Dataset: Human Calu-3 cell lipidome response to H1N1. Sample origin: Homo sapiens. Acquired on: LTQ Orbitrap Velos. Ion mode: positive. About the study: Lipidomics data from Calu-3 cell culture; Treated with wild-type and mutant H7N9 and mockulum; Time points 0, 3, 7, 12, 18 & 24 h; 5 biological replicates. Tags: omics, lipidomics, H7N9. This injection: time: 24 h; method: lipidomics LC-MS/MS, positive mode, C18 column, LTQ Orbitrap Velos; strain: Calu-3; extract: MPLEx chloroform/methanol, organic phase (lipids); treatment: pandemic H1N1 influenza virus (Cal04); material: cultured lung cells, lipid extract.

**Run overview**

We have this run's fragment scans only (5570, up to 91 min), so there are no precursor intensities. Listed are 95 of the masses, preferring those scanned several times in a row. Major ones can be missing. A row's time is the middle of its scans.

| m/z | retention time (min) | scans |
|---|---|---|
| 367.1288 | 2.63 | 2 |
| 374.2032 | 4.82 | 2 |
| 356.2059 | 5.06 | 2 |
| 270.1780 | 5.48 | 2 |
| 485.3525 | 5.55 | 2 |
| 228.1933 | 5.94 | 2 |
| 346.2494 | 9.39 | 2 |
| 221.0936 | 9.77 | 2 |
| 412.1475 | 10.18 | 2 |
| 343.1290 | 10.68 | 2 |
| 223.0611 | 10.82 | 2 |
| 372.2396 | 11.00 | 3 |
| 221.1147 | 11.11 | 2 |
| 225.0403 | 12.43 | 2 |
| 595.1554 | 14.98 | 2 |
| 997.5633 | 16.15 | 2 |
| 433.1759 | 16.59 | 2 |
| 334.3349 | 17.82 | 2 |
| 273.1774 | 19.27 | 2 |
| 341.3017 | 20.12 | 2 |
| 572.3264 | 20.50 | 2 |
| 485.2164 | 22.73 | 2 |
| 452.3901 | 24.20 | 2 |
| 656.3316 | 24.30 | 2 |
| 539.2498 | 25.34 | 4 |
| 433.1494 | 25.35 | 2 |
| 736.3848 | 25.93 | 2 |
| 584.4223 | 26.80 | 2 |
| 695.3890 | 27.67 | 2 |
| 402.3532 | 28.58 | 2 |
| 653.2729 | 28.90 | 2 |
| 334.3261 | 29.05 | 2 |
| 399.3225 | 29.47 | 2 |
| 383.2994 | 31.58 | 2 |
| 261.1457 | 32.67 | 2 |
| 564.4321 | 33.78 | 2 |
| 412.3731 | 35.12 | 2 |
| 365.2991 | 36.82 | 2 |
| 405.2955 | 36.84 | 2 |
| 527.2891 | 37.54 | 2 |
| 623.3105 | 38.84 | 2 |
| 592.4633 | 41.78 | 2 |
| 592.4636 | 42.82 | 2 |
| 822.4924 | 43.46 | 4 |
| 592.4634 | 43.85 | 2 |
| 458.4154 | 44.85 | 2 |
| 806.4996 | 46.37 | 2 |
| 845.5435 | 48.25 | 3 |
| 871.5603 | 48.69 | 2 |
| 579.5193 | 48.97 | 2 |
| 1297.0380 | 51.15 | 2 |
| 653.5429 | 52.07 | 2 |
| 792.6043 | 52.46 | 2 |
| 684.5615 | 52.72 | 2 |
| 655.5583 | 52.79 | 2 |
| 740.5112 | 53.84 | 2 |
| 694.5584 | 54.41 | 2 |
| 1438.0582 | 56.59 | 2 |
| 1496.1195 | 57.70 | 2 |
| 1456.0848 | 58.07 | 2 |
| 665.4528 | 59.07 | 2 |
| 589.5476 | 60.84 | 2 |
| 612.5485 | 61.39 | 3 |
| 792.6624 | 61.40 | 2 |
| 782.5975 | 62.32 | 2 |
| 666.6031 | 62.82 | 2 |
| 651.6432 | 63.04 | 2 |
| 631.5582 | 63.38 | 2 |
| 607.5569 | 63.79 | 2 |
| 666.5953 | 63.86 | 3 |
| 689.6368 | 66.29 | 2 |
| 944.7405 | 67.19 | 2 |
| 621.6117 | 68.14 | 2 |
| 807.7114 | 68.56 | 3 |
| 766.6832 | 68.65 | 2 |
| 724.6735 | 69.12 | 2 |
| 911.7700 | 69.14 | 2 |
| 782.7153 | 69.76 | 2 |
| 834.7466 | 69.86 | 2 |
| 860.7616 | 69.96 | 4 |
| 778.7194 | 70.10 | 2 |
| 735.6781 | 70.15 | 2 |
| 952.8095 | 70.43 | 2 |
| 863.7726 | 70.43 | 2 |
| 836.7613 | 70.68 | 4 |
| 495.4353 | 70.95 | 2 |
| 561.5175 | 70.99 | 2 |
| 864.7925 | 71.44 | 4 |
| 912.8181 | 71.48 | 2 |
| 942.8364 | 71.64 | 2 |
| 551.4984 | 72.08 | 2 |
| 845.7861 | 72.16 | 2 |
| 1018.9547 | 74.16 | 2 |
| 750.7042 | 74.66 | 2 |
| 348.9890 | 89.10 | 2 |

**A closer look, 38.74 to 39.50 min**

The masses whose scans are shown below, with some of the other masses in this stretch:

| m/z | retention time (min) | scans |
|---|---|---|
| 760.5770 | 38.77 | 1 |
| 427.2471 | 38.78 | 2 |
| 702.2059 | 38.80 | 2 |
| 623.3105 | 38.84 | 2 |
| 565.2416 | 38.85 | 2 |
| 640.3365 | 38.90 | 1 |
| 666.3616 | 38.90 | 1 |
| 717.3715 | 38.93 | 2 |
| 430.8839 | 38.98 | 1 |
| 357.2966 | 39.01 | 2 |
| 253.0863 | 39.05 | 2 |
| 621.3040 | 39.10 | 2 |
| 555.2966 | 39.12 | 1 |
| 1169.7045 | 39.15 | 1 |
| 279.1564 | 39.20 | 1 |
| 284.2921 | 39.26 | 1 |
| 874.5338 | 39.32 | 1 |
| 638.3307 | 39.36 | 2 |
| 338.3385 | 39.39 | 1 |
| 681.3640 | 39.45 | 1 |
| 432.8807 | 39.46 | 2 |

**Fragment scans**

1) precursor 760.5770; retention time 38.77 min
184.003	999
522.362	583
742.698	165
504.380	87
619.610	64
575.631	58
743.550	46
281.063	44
Ion formula C42H83NO8P+; adduct and structure open. A better scan would help confirm this.

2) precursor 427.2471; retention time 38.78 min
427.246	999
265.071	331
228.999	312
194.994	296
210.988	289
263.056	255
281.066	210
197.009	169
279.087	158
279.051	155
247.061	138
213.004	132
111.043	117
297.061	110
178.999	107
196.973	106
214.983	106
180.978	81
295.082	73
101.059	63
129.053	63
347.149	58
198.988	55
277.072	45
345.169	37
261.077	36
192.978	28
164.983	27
Small ions: 129.053 C6H9O3+, 111.043 C6H7O2+, 101.059 C5H9O2+.

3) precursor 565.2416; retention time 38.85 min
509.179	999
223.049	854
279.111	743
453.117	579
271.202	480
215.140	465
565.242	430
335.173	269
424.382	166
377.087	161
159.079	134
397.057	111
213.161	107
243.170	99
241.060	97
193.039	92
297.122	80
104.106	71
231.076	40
Ion formula probably C29H43O7P2+. (p = 0.58).
Annotated peaks:
- 565.242 C29H43O7P2+ precursor
- 509.179 C25H35O7P2+
- 453.117 C21H27O7P2+
- 397.057 C17H19O7P2+
- 377.087 C15H23O7P2+
- 335.173 C19H28O3P+
- 297.122 C15H22O4P+
- 279.111 C15H20O3P+
- 271.202 C19H27O+
- 241.060 C11H14O4P+
- 231.076 C10H16O4P+
- 223.049 C11H12O3P+
- 215.140 C15H19O+
- 213.161 C16H21+
- 159.079 C11H11O+

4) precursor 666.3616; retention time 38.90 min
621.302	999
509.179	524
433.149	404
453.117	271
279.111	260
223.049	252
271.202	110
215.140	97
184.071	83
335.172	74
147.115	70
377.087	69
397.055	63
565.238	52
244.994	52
Neutral losses: C2H7N to 621.302. Small ions: 147.115 C11H15+.

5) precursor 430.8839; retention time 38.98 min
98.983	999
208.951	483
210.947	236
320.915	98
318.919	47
Likely inorganic or metal-containing ion. (p = 0.80)

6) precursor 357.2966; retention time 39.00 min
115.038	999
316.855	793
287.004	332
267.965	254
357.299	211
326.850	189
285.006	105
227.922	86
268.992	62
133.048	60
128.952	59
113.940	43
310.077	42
Ion formula probably C21H41O4+.

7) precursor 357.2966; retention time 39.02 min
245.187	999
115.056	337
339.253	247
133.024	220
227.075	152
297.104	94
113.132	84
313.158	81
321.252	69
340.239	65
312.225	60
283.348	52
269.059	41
Ion formula C21H41O4+; adduct and structure open. A better scan would help confirm this. Much of the strong signal is not assigned to this ion.

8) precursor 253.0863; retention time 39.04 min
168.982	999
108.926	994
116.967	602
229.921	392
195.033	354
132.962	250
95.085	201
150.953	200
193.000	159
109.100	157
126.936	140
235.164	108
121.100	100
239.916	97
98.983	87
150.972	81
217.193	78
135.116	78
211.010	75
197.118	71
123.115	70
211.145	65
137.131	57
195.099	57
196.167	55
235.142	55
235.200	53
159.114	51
Small ions: 135.116 C10H15+, 123.115 C9H15+, 121.100 C9H13+, 109.100 C8H13+, 95.085 C7H11+.

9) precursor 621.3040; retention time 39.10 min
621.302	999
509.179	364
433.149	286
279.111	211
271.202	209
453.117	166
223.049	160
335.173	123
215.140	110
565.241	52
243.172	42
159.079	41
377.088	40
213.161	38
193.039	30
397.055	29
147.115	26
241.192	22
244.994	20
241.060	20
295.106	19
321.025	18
Ion C33H51O7P2+, likely [M+H]+ of C33H50O7P2; structure open. (p = 0.96). Class: Benzene and substituted derivatives.
Annotated peaks:
- 621.302 C33H51O7P2+ precursor
- 565.241 C29H43O7P2+
- 509.179 C25H35O7P2+
- 453.117 C21H27O7P2+
- 433.149 C19H31O7P2+
- 397.055 C17H19O7P2+
- 377.088 C15H23O7P2+
- 335.173 C19H28O3P+
- 321.025 C11H15O7P2+
- 295.106 C15H20O4P+
- 279.111 C15H20O3P+
- 271.202 C19H27O+
- 243.172 C17H23O+
- 241.192 C18H25+
- 241.060 C11H14O4P+
- 223.049 C11H12O3P+
- 215.140 C15H19O+
- 213.161 C16H21+
- 159.079 C11H11O+
- 147.115 C11H15+

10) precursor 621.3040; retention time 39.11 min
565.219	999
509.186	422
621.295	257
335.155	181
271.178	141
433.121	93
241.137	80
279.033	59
Ion formula C33H51O7P2+; adduct and structure open. A better scan would help confirm this.

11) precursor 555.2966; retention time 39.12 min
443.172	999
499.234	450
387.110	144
Ion C36H44O3P+, likely [M+H]+ of C36H43O3P; structure open. (p = 0.86). Class: Benzene and substituted derivatives.
Annotated peaks:
- 499.234 C32H36O3P+
- 443.172 C28H28O3P+
- 387.110 C24H20O3P+

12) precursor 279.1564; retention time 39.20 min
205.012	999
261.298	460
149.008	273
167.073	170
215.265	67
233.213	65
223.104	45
Ion formula C16H23O4+; adduct and structure open. A better scan would help confirm this. Much of the strong signal is not assigned to this ion.

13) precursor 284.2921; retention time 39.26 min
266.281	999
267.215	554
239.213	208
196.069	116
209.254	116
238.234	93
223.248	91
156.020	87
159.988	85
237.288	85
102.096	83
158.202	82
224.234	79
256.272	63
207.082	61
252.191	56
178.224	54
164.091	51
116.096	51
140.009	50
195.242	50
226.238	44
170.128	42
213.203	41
Ion C18H38NO+, likely [M+H]+ of C18H37NO; structure open. (p = 0.74).
Annotated peaks:
- 266.281 C18H36N+
- 224.234 C15H30N+

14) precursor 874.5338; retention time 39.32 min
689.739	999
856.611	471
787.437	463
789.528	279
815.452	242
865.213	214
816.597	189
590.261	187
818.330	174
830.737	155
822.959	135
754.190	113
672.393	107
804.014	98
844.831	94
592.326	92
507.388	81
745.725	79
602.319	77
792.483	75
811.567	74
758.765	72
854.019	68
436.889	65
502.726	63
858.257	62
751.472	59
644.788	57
Ion formula probably C43H82NNaO13P+. Another ion of the same compound would help confirm this. Much of the strong signal is not assigned to this ion.

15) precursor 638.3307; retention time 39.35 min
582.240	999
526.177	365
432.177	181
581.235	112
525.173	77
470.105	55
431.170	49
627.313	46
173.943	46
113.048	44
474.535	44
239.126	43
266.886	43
Ion formula probably C33H54NO7P2+. Another ion of the same compound would help confirm this. Much of the strong signal is not assigned to this ion.

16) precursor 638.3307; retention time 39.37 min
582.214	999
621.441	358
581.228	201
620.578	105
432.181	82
Ion formula probably C33H54NO7P2+. Another ion of the same compound would help confirm this. Much of the strong signal is not assigned to this ion.

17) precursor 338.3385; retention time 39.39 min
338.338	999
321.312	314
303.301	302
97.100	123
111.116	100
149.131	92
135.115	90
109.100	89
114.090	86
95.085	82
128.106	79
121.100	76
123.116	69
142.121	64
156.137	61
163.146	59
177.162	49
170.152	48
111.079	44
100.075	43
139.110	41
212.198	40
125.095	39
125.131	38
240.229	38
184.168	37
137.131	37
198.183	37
Ion C22H44NO+, likely [M+H]+ of C22H43NO; structure open. (p = 0.98). Class: Fatty Acyls.
Annotated peaks:
- 338.338 C22H44NO+ precursor
- 321.312 C22H41O+
- 303.301 C22H39+
- 240.229 C15H30NO+
- 212.198 C13H26NO+
- 198.183 C12H24NO+
- 184.168 C11H22NO+
- 177.162 C13H21+
- 170.152 C10H20NO+
- 163.146 C12H19+
- 156.137 C9H18NO+
- 149.131 C11H17+
- 142.121 C8H16NO+
- 139.110 C9H15O+
- 137.131 C10H17+
- 135.115 C10H15+
- 128.106 C7H14NO+
- 125.131 C9H17+
- 125.095 C8H13O+
- 123.116 C9H15+
- 121.100 C9H13+
- 114.090 C6H12NO+
- 111.116 C8H15+
- 111.079 C7H11O+
- 109.100 C8H13+
- 100.075 C5H10NO+
- 97.100 C7H13+
- 95.085 C7H11+

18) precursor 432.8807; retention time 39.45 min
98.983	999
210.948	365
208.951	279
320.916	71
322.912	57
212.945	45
Likely inorganic or metal-containing ion. (p = 0.80)

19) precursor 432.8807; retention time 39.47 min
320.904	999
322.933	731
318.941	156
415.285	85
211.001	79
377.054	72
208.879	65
Likely inorganic or metal-containing ion. A better scan would help confirm this. (p = 0.78)

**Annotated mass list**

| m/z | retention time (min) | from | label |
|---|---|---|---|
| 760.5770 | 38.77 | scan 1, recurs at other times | probably C42H83NO8P+ (perhaps background, or a peak's tail) |
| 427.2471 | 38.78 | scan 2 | unlabelled |
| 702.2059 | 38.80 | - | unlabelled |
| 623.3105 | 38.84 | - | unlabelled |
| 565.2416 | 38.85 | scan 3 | tentatively C29H43O7P2+ |
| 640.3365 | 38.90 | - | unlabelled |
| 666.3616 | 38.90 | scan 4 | unlabelled |
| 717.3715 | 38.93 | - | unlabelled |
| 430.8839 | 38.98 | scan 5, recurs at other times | probably an inorganic or metal-containing ion (perhaps background, or a peak's tail) |
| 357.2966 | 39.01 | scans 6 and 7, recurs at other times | tentatively C21H41O4+ (perhaps background, or a peak's tail) |
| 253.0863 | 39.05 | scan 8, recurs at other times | unlabelled (perhaps background, or a peak's tail) |
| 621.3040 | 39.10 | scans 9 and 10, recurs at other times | probably C33H50O7P2 [M+H]+ (perhaps background, or a peak's tail) |
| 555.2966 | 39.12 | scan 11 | probably C36H43O3P [M+H]+ |
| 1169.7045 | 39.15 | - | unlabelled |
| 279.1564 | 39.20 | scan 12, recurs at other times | probably C16H23O4+ (the spectrum may be mixed) (perhaps background, or a peak's tail) |
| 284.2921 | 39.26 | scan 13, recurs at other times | probably C18H37NO [M+H]+ (perhaps background, or a peak's tail) |
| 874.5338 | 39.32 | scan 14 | tentatively C43H82NNaO13P+ (the spectrum may be mixed) |
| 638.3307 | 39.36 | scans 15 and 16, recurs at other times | tentatively C33H54NO7P2+ (the spectrum may be mixed) (perhaps background, or a peak's tail) |
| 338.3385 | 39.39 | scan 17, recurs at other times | probably C22H43NO [M+H]+ (perhaps background, or a peak's tail) |
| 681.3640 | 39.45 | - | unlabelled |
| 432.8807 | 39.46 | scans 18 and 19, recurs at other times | probably an inorganic or metal-containing ion (perhaps background, or a peak's tail) |